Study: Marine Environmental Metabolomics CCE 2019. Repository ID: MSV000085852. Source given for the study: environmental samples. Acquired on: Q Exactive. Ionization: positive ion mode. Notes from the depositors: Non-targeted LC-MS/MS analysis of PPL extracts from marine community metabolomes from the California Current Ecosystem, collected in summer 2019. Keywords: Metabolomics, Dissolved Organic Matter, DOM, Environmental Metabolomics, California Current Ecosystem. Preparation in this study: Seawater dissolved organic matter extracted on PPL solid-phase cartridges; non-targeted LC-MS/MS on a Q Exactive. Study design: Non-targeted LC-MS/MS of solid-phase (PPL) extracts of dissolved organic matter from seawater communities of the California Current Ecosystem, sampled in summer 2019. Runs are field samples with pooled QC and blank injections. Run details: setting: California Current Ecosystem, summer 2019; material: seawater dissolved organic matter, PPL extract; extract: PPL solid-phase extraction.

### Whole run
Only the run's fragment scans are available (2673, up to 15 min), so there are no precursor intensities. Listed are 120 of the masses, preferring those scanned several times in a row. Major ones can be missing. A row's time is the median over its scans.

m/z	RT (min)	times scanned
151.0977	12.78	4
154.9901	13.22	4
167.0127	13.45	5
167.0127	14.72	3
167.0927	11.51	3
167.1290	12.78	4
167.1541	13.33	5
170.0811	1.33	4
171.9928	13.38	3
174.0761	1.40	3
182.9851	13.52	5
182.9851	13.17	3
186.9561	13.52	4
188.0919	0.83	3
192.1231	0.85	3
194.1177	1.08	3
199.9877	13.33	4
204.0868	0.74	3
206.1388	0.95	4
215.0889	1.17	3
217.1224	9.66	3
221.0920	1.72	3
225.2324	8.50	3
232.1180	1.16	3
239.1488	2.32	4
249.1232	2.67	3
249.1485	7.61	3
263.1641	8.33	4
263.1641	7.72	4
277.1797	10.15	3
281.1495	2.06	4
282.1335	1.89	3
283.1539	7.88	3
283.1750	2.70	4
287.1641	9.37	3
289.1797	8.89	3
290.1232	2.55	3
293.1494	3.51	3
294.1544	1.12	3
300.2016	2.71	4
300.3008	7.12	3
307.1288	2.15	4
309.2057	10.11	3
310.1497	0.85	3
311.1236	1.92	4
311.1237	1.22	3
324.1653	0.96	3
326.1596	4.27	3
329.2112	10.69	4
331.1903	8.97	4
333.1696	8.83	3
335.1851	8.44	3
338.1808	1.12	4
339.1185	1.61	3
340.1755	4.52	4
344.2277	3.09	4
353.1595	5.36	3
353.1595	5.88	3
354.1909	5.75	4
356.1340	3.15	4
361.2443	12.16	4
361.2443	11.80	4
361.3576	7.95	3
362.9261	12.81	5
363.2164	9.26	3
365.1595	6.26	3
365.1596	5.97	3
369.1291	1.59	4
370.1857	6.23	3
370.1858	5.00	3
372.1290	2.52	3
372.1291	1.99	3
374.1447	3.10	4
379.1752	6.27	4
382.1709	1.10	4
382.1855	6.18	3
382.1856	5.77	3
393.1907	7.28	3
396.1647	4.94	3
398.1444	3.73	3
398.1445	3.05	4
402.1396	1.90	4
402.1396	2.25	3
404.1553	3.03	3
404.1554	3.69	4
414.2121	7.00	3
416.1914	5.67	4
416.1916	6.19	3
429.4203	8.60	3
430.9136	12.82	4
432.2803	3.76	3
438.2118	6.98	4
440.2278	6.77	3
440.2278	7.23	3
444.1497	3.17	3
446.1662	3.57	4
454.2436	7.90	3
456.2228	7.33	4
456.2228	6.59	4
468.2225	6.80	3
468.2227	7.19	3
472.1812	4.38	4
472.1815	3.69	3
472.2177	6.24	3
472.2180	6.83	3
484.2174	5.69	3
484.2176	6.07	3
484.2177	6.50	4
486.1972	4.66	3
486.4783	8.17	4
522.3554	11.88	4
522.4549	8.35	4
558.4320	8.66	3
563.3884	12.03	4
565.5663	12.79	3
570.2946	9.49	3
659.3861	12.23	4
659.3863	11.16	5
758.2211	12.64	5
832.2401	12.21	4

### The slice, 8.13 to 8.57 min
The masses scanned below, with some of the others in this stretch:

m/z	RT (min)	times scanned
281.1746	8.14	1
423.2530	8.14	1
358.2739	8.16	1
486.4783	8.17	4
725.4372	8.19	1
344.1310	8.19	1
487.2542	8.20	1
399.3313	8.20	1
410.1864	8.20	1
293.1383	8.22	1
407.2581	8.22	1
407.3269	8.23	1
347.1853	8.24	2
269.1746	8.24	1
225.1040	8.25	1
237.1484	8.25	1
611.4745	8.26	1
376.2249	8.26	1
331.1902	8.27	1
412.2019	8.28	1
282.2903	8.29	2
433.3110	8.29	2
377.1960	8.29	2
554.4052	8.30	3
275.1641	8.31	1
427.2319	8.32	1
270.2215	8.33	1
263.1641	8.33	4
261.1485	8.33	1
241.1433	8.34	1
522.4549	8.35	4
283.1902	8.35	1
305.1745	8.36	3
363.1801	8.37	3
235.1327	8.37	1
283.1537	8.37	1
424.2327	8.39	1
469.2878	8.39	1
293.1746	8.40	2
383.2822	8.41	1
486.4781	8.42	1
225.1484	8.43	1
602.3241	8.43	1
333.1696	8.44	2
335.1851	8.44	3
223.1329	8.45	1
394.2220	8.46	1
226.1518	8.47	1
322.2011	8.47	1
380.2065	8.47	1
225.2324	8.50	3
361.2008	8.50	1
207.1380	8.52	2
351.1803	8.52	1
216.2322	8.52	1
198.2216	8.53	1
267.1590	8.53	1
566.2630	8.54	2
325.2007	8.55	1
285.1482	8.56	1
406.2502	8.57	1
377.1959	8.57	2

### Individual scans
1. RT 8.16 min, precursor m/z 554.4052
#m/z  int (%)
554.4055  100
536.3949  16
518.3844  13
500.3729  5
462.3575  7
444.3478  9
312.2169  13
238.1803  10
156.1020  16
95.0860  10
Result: C31H56NO7+; most likely C31H55NO7 as [M+H]+. No structure assigned.
Peak assignments:
- m/z 95.0860 C7H11+
- m/z 156.1020 C8H14NO2+
- m/z 238.1803 C14H24NO2+
- m/z 312.2169 C17H30NO4+
- m/z 444.3478 C28H46NO3+
- m/z 518.3844 C31H52NO5+ loss of 2 H2O
- m/z 536.3949 C31H54NO6+ loss of H2O
- m/z 554.4055 precursor

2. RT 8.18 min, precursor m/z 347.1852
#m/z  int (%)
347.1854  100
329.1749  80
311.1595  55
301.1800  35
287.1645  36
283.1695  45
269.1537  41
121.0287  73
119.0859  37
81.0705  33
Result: The ion is C20H27O5+.
Peak assignments:
- m/z 81.0705 C6H9+
- m/z 119.0859 C9H11+
- m/z 121.0287 C7H5O2+
- m/z 269.1537 C18H21O2+ loss of C2H6O3
- m/z 283.1695 C19H23O2+ loss of CH2O2 + H2O
- m/z 287.1645 C18H23O3+ loss of C2H4O2
- m/z 301.1800 C19H25O3+ loss of CH2O2
- m/z 329.1749 C20H25O4+ loss of H2O
- m/z 347.1854 precursor

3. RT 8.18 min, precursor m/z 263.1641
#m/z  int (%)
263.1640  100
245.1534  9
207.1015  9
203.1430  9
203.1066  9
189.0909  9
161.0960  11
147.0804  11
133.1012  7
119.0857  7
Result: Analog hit: Terrecyclic Acid | C=C1C(=O)CC2C3CCC(C(=O)O)C12CC3(C)C | [M+H]+ | delta +14.0157 | +CH2. Likely C16H22O3, observed as [M+H]+. Treat the relationship as a lead only.
Peak assignments:
- m/z 119.0857 C9H11+
- m/z 147.0804 C10H11O+
- m/z 161.0960 C11H13O+
- m/z 189.0909 C12H13O2+ loss of C4H10O
- m/z 203.1430 C14H19O+ loss of C2H4O2
- m/z 207.1015 C12H15O3+ loss of C4H8
- m/z 245.1534 C16H21O2+ loss of H2O
- m/z 263.1640 precursor

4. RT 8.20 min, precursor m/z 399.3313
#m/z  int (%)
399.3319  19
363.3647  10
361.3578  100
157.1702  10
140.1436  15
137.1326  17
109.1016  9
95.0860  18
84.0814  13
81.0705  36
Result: Fragments with one fitting formula: 157.1702 C9H21N2+, 140.1436 C9H18N+, 137.1326 C10H17+, 109.1016 C8H13+, 95.0860 C7H11+, 84.0814 C5H10N+, 81.0705 C6H9+.

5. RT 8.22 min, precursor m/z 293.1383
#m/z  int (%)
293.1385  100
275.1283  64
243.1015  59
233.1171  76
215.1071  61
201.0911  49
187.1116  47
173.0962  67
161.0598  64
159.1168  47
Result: The ion is C16H21O5+.
Peak assignments:
- m/z 159.1168 C12H15+
- m/z 161.0598 C10H9O2+
- m/z 173.0962 C12H13O+
- m/z 187.1116 C13H15O+
- m/z 201.0911 C13H13O2+ loss of C3H8O3
- m/z 215.1071 C14H15O2+ loss of C2H6O3
- m/z 233.1171 C14H17O3+ loss of C2H4O2
- m/z 243.1015 C15H15O3+
- m/z 275.1283 C16H19O4+ loss of H2O
- m/z 293.1385 precursor

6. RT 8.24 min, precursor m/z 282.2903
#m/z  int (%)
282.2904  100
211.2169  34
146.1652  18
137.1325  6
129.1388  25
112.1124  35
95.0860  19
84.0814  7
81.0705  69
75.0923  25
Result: C17H36N3+; most likely C17H35N3 as [M+H]+. No structure assigned.
Structure candidates for C17H35N3 [M+H]+, most likely first:
- CC(C)=CCCC(C)=CCNCCCNCCCCN (in silico) (0.08)
- CC(C)=CCCC(C)=CCNCCCCNCCCN (in silico) (0.06)
- other (0.86)
Peak assignments:
- m/z 75.0923 C3H11N2+
- m/z 81.0705 C6H9+
- m/z 84.0814 C5H10N+
- m/z 95.0860 C7H11+
- m/z 112.1124 C7H14N+
- m/z 129.1388 C7H17N2+
- m/z 137.1325 C10H17+
- m/z 146.1652 C7H20N3+
- m/z 211.2169 C13H27N2+ loss of C4H9N
- m/z 282.2904 precursor

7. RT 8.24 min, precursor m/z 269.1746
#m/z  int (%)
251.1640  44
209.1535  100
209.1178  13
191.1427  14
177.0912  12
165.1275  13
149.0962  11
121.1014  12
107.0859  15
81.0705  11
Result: C15H25O4+; most likely C15H24O4 as [M+H]+. No structure assigned.
Peak assignments:
- m/z 81.0705 C6H9+
- m/z 107.0859 C8H11+
- m/z 121.1014 C9H13+
- m/z 149.0962 C10H13O+
- m/z 165.1275 C11H17O+
- m/z 191.1427 C13H19O+ loss of C2H6O3
- m/z 209.1178 C12H17O3+ loss of C3H8O
- m/z 209.1535 C13H21O2+ loss of C2H4O2
- m/z 251.1640 C15H23O3+ loss of H2O

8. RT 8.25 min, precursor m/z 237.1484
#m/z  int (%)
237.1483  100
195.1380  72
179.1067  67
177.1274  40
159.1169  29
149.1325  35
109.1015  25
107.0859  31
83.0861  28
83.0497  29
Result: C14H21O3+; most likely C14H20O3 as [M+H]+. No structure assigned.
Peak assignments:
- m/z 83.0497 C5H7O+
- m/z 83.0861 C6H11+
- m/z 107.0859 C8H11+
- m/z 109.1015 C8H13+
- m/z 149.1325 C11H17+ loss of C3H4O3
- m/z 159.1169 C12H15+ loss of C2H6O3
- m/z 177.1274 C12H17O+ loss of C2H4O2
- m/z 179.1067 C11H15O2+ loss of C3H6O
- m/z 195.1380 C12H19O2+ loss of C2H2O
- m/z 237.1483 precursor

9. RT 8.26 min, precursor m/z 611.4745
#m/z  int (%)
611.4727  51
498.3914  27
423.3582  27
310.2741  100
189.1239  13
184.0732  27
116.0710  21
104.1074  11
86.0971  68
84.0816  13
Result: C33H63N4O6+; most likely C33H62N4O6 as [M+H]+. No structure assigned.
Peak assignments:
- m/z 84.0816 C5H10N+
- m/z 86.0971 C5H12N+
- m/z 104.1074 C5H14NO+
- m/z 116.0710 C5H10NO2+
- m/z 189.1239 C8H17N2O3+
- m/z 310.2741 C19H36NO2+
- m/z 423.3582 C25H47N2O3+
- m/z 498.3914 C27H52N3O5+
- m/z 611.4727 precursor

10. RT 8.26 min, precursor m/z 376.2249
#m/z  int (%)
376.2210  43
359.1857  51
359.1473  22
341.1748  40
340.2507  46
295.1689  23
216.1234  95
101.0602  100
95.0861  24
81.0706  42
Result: Ion formula probably C19H35ClNO4+.
Peak assignments:
- m/z 81.0706 C6H9+
- m/z 95.0861 C7H11+
- m/z 101.0602 C5H9O2+
- m/z 216.1234 C10H18NO4+
- m/z 295.1689 C14H28ClO4+ loss of C5H7N

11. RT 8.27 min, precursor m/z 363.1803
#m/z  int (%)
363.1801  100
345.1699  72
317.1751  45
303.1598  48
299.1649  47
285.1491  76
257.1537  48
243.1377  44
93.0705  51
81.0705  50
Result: C20H27O6+; most likely C20H26O6 as [M+H]+. No structure assigned.
Peak assignments:
- m/z 81.0705 C6H9+
- m/z 93.0705 C7H9+
- m/z 243.1377 C16H19O2+
- m/z 257.1537 C17H21O2+
- m/z 285.1491 C18H21O3+ loss of C2H6O3
- m/z 299.1649 C19H23O3+ loss of CH2O2 + H2O
- m/z 303.1598 C18H23O4+ loss of C2H4O2
- m/z 317.1751 C19H25O4+ loss of CH2O2
- m/z 345.1699 C20H25O5+ loss of H2O
- m/z 363.1801 precursor

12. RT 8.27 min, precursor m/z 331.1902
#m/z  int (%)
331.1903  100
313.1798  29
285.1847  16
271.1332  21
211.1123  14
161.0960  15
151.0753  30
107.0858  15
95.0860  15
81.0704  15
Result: The ion is C20H27O4+.
Peak assignments:
- m/z 81.0704 C6H9+
- m/z 95.0860 C7H11+
- m/z 107.0858 C8H11+
- m/z 151.0753 C9H11O2+
- m/z 161.0960 C11H13O+
- m/z 211.1123 C15H15O+
- m/z 271.1332 C17H19O3+ loss of C3H8O
- m/z 313.1798 C20H25O3+ loss of H2O
- m/z 331.1903 precursor

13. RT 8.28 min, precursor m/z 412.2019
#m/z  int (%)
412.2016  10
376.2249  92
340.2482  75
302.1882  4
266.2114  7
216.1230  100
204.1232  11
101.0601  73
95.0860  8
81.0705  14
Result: Fragments with one fitting formula: 101.0601 C5H9O2+, 95.0860 C7H11+, 81.0705 C6H9+.

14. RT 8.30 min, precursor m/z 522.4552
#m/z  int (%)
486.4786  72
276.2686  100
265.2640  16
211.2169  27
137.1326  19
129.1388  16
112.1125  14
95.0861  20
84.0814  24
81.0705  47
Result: Fragments with one fitting formula: 137.1326 C10H17+, 129.1388 C7H17N2+, 112.1125 C7H14N+, 95.0861 C7H11+, 84.0814 C5H10N+, 81.0705 C6H9+. Often a marker: 84.0814 (lysine or pipecolate immonium); isomers are possible.

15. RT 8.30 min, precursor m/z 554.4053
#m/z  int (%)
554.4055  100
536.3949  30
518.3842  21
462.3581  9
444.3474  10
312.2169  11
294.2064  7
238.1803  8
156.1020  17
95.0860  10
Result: The ion is C31H56NO7+.
Peak assignments:
- m/z 95.0860 C7H11+
- m/z 156.1020 C8H14NO2+
- m/z 238.1803 C14H24NO2+
- m/z 294.2064 C17H28NO3+
- m/z 312.2169 C17H30NO4+
- m/z 444.3474 C28H46NO3+
- m/z 462.3581 C28H48NO4+ loss of C3H8O3
- m/z 518.3842 C31H52NO5+ loss of 2 H2O
- m/z 536.3949 C31H54NO6+ loss of H2O
- m/z 554.4055 precursor

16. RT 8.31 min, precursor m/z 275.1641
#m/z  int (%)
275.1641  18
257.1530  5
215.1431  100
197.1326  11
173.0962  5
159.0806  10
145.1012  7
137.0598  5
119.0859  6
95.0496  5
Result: The ion is C17H23O3+.
Peak assignments:
- m/z 95.0496 C6H7O+
- m/z 119.0859 C9H11+
- m/z 137.0598 C8H9O2+
- m/z 159.0806 C11H11O+
- m/z 173.0962 C12H13O+
- m/z 197.1326 C15H17+ loss of C2H6O3
- m/z 215.1431 C15H19O+ loss of C2H4O2
- m/z 275.1641 precursor

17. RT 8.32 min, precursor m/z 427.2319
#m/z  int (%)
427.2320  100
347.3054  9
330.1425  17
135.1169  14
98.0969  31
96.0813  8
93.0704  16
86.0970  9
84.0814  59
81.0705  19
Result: Fragments with one fitting formula: 135.1169 C10H15+, 98.0969 C6H12N+, 96.0813 C6H10N+, 93.0704 C7H9+, 86.0970 C5H12N+, 84.0814 C5H10N+, 81.0705 C6H9+. Often a marker: 86.0970 (leucine or isoleucine immonium), 84.0814 (lysine or pipecolate immonium); isomers are possible.

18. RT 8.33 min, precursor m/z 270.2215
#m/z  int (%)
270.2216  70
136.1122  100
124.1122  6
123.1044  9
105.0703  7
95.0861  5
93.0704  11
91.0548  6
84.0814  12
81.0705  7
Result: The ion is C19H28N+.
Peak assignments:
- m/z 81.0705 C6H9+
- m/z 84.0814 C5H10N+
- m/z 91.0548 C7H7+
- m/z 93.0704 C7H9+
- m/z 95.0861 C7H11+
- m/z 105.0703 C8H9+
- m/z 124.1122 C8H14N+
- m/z 136.1122 C9H14N+
- m/z 270.2216 precursor

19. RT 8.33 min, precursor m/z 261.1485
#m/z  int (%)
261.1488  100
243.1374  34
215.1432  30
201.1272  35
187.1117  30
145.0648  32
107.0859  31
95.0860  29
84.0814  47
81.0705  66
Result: Losses from the precursor: CH2O2 to 215.1432, C2H4O2 to 201.1272. Fragments with one fitting formula: 145.0648 C10H9O+, 107.0859 C8H11+, 95.0860 C7H11+, 84.0814 C5H10N+, 81.0705 C6H9+. Often a marker: 84.0814 (lysine or pipecolate immonium); isomers are possible.

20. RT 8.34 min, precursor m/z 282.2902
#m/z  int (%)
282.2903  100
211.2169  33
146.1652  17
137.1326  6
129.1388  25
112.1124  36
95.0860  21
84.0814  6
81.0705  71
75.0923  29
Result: C17H36N3+; most likely C17H35N3 as [M+H]+. No structure assigned.
Structure candidates for C17H35N3 [M+H]+, most likely first:
- CC(C)=CCCC(C)=CCNCCCNCCCCN (in silico) (0.08)
- CC(C)=CCCC(C)=CCNCCCCNCCCN (in silico) (0.06)
- other (0.86)
Peak assignments:
- m/z 75.0923 C3H11N2+
- m/z 81.0705 C6H9+
- m/z 84.0814 C5H10N+
- m/z 95.0860 C7H11+
- m/z 112.1124 C7H14N+
- m/z 129.1388 C7H17N2+
- m/z 137.1326 C10H17+
- m/z 146.1652 C7H20N3+
- m/z 211.2169 C13H27N2+ loss of C4H9N
- m/z 282.2903 precursor

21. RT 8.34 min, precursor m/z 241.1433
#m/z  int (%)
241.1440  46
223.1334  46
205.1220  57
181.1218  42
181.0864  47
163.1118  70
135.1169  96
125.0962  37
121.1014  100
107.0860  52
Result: C13H21O4+; most likely C13H20O4 as [M+H]+. No structure assigned.
Peak assignments:
- m/z 107.0860 C8H11+
- m/z 121.1014 C9H13+
- m/z 125.0962 C8H13O+
- m/z 135.1169 C10H15+
- m/z 163.1118 C11H15O+ loss of C2H6O3
- m/z 181.0864 C10H13O3+ loss of C3H8O
- m/z 205.1220 C13H17O2+ loss of 2 H2O
- m/z 223.1334 C13H19O3+ loss of H2O
- m/z 241.1440 precursor

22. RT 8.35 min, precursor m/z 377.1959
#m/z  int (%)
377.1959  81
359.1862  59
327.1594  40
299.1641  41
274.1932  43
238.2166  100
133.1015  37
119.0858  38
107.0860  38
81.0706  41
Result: The ion is C21H29O6+. Class: Prenol lipids.
Peak assignments:
- m/z 81.0706 C6H9+
- m/z 107.0860 C8H11+
- m/z 119.0858 C9H11+
- m/z 274.1932 C18H26O2+•
- m/z 299.1641 C19H23O3+ loss of C2H6O3
- m/z 327.1594 C20H23O4+
- m/z 359.1862 C21H27O5+ loss of H2O
- m/z 377.1959 precursor

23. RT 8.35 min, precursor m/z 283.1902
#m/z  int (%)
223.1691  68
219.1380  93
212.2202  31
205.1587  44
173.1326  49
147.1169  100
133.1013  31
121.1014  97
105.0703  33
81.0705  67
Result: C16H27O4+; most likely C16H26O4 as [M+H]+. No structure assigned.
Peak assignments:
- m/z 81.0705 C6H9+
- m/z 105.0703 C8H9+
- m/z 121.1014 C9H13+
- m/z 147.1169 C11H15+
- m/z 173.1326 C13H17+
- m/z 205.1587 C14H21O+ loss of C2H6O3
- m/z 219.1380 C14H19O2+
- m/z 223.1691 C14H23O2+ loss of C2H4O2

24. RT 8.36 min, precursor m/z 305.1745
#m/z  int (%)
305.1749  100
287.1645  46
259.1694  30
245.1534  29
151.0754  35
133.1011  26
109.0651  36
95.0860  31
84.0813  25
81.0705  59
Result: Losses from the precursor: H2O to 287.1645, CH2O2 to 259.1694, C2H4O2 to 245.1534. Fragments with one fitting formula: 109.0651 C7H9O+, 95.0860 C7H11+, 84.0813 C5H10N+, 81.0705 C6H9+. Often a marker: 84.0813 (lysine or pipecolate immonium); isomers are possible.

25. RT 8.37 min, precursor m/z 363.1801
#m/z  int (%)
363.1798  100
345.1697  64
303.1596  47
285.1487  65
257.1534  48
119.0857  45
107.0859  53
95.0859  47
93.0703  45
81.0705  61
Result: C20H27O6+; most likely C20H26O6 as [M+H]+. No structure assigned.
Peak assignments:
- m/z 81.0705 C6H9+
- m/z 93.0703 C7H9+
- m/z 95.0859 C7H11+
- m/z 107.0859 C8H11+
- m/z 119.0857 C9H11+
- m/z 257.1534 C17H21O2+
- m/z 285.1487 C18H21O3+ loss of C2H6O3
- m/z 303.1596 C18H23O4+ loss of C2H4O2
- m/z 345.1697 C20H25O5+ loss of H2O
- m/z 363.1798 precursor

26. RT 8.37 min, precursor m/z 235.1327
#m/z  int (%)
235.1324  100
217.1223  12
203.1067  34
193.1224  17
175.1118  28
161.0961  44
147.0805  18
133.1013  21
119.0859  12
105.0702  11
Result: The ion is C14H19O3+.
Peak assignments:
- m/z 105.0702 C8H9+
- m/z 119.0859 C9H11+
- m/z 147.0805 C10H11O+ loss of C4H8O2
- m/z 161.0961 C11H13O+ loss of C3H6O2
- m/z 175.1118 C12H15O+ loss of C2H4O2
- m/z 193.1224 C12H17O2+ loss of C2H2O
- m/z 203.1067 C13H15O2+ loss of CH4O
- m/z 217.1223 C14H17O2+ loss of H2O
- m/z 235.1324 precursor

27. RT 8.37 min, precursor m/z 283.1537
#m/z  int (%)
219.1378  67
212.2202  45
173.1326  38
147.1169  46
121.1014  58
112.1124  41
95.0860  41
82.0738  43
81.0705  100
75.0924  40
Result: C15H23O5+; most likely C15H22O5 as [M+H]+. No structure assigned.
Peak assignments:
- m/z 81.0705 C6H9+
- m/z 95.0860 C7H11+
- m/z 121.1014 C9H13+
- m/z 147.1169 C11H15+
- m/z 173.1326 C13H17+
- m/z 219.1378 C14H19O2+ loss of CH2O2 + H2O

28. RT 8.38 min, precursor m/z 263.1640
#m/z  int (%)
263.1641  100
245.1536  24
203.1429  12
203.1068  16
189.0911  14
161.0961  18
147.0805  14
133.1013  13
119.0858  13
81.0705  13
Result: Losses from the precursor: H2O to 245.1536, C2H4O2 to 203.1429. Fragments with one fitting formula: 161.0961 C11H13O+, 147.0805 C10H11O+, 119.0858 C9H11+, 81.0705 C6H9+.

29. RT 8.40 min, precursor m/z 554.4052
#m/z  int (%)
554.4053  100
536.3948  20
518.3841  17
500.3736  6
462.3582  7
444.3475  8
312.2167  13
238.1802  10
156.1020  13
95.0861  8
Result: C31H56NO7+; most likely C31H55NO7 as [M+H]+. No structure assigned.
Peak assignments:
- m/z 95.0861 C7H11+
- m/z 156.1020 C8H14NO2+
- m/z 238.1802 C14H24NO2+
- m/z 444.3475 C28H46NO3+
- m/z 462.3582 C28H48NO4+ loss of C3H8O3
- m/z 500.3736 C31H50NO4+ loss of 3 H2O
- m/z 518.3841 C31H52NO5+ loss of 2 H2O
- m/z 536.3948 C31H54NO6+ loss of H2O
- m/z 554.4053 precursor

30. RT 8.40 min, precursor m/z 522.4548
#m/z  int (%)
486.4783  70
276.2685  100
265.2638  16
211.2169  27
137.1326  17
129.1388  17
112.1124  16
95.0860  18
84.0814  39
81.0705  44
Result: Fragments with one fitting formula: 137.1326 C10H17+, 129.1388 C7H17N2+, 112.1124 C7H14N+, 95.0860 C7H11+, 84.0814 C5H10N+, 81.0705 C6H9+. Often a marker: 84.0814 (lysine or pipecolate immonium); isomers are possible.

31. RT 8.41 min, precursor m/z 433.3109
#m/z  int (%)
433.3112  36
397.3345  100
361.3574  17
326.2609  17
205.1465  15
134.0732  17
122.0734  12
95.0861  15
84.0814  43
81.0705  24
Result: Losses from the precursor: HCl to 397.3345. Fragments with one fitting formula: 95.0861 C7H11+, 84.0814 C5H10N+, 81.0705 C6H9+. Often a marker: 84.0814 (lysine or pipecolate immonium); isomers are possible.

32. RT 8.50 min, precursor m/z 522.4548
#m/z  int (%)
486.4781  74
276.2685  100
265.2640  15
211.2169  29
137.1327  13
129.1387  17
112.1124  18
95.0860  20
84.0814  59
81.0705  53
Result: Fragments with one fitting formula: 137.1327 C10H17+, 129.1387 C7H17N2+, 112.1124 C7H14N+, 95.0860 C7H11+, 84.0814 C5H10N+, 81.0705 C6H9+. Often a marker: 84.0814 (lysine or pipecolate immonium); isomers are possible.

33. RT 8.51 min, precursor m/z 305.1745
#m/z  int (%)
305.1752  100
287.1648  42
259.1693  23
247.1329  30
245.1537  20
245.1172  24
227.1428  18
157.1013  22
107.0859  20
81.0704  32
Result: Losses from the precursor: H2O to 287.1648, CH2O2 to 259.1693, C2H4O2 to 245.1537. Fragments with one fitting formula: 157.1013 C12H13+, 107.0859 C8H11+, 81.0704 C6H9+.

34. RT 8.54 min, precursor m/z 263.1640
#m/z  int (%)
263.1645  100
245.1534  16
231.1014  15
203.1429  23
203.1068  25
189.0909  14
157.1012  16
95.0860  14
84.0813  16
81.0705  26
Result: Losses from the precursor: H2O to 245.1534, C2H4O2 to 203.1429. Fragments with one fitting formula: 157.1012 C12H13+, 95.0860 C7H11+, 84.0813 C5H10N+, 81.0705 C6H9+. Often a marker: 84.0813 (lysine or pipecolate immonium); isomers are possible.

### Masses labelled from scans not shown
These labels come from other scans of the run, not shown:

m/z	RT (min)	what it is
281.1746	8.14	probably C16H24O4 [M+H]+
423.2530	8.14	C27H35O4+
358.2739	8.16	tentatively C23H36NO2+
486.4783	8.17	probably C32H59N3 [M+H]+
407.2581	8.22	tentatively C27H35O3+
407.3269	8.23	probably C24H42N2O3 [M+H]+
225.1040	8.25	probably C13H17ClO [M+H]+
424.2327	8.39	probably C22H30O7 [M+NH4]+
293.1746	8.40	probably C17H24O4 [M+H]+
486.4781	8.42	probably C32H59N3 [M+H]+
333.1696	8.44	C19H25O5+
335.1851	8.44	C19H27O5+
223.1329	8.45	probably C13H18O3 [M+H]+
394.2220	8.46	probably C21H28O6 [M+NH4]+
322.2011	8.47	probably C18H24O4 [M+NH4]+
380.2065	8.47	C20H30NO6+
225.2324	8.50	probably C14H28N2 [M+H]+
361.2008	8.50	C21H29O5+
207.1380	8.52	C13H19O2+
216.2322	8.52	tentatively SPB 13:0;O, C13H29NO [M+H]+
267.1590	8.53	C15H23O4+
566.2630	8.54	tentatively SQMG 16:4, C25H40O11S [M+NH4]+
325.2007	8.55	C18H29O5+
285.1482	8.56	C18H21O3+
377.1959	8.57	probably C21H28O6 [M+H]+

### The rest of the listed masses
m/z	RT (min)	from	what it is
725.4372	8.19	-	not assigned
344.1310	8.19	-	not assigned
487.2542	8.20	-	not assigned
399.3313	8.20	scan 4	not assigned
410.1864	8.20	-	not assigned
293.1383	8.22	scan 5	C16H21O5+
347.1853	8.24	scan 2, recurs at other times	C20H27O5+ (perhaps background, or a peak's tail)
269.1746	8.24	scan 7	probably C15H24O4 [M+H]+
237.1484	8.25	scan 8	probably C14H20O3 [M+H]+
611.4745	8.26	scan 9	probably C33H62N4O6 [M+H]+
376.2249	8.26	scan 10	tentatively C19H35ClNO4+
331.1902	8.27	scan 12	C20H27O4+
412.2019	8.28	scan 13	not assigned
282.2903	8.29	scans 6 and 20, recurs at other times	probably C17H35N3 [M+H]+ (perhaps background, or a peak's tail)
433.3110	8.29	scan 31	not assigned
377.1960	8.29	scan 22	C21H29O6+
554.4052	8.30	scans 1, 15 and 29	probably C31H55NO7 [M+H]+
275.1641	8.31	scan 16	C17H23O3+
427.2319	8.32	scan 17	not assigned
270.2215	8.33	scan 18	C19H28N+
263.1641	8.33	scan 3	probably C16H22O3 [M+H]+
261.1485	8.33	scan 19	not assigned
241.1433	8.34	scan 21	probably C13H20O4 [M+H]+
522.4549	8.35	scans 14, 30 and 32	not assigned
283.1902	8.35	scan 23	probably C16H26O4 [M+H]+
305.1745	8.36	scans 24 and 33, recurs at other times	not assigned (perhaps background, or a peak's tail)
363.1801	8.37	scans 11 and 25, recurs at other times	probably C20H26O6 [M+H]+ (perhaps background, or a peak's tail)
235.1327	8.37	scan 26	C14H19O3+
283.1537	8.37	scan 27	probably C15H22O5 [M+H]+
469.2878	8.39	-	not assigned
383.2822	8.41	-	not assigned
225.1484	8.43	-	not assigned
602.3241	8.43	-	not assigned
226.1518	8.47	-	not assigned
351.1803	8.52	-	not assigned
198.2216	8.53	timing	probably [M+H-H2O]+ of the molecule that gives 216.2322 (tentatively SPB 13:0;O)
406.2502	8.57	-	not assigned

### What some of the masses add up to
- At 8.52 min, 2 masses probably come from one molecule, tentatively SPB 13:0;O (C13H29NO): 216.2322 [M+H]+ and 198.2216 [M+H-H2O]+.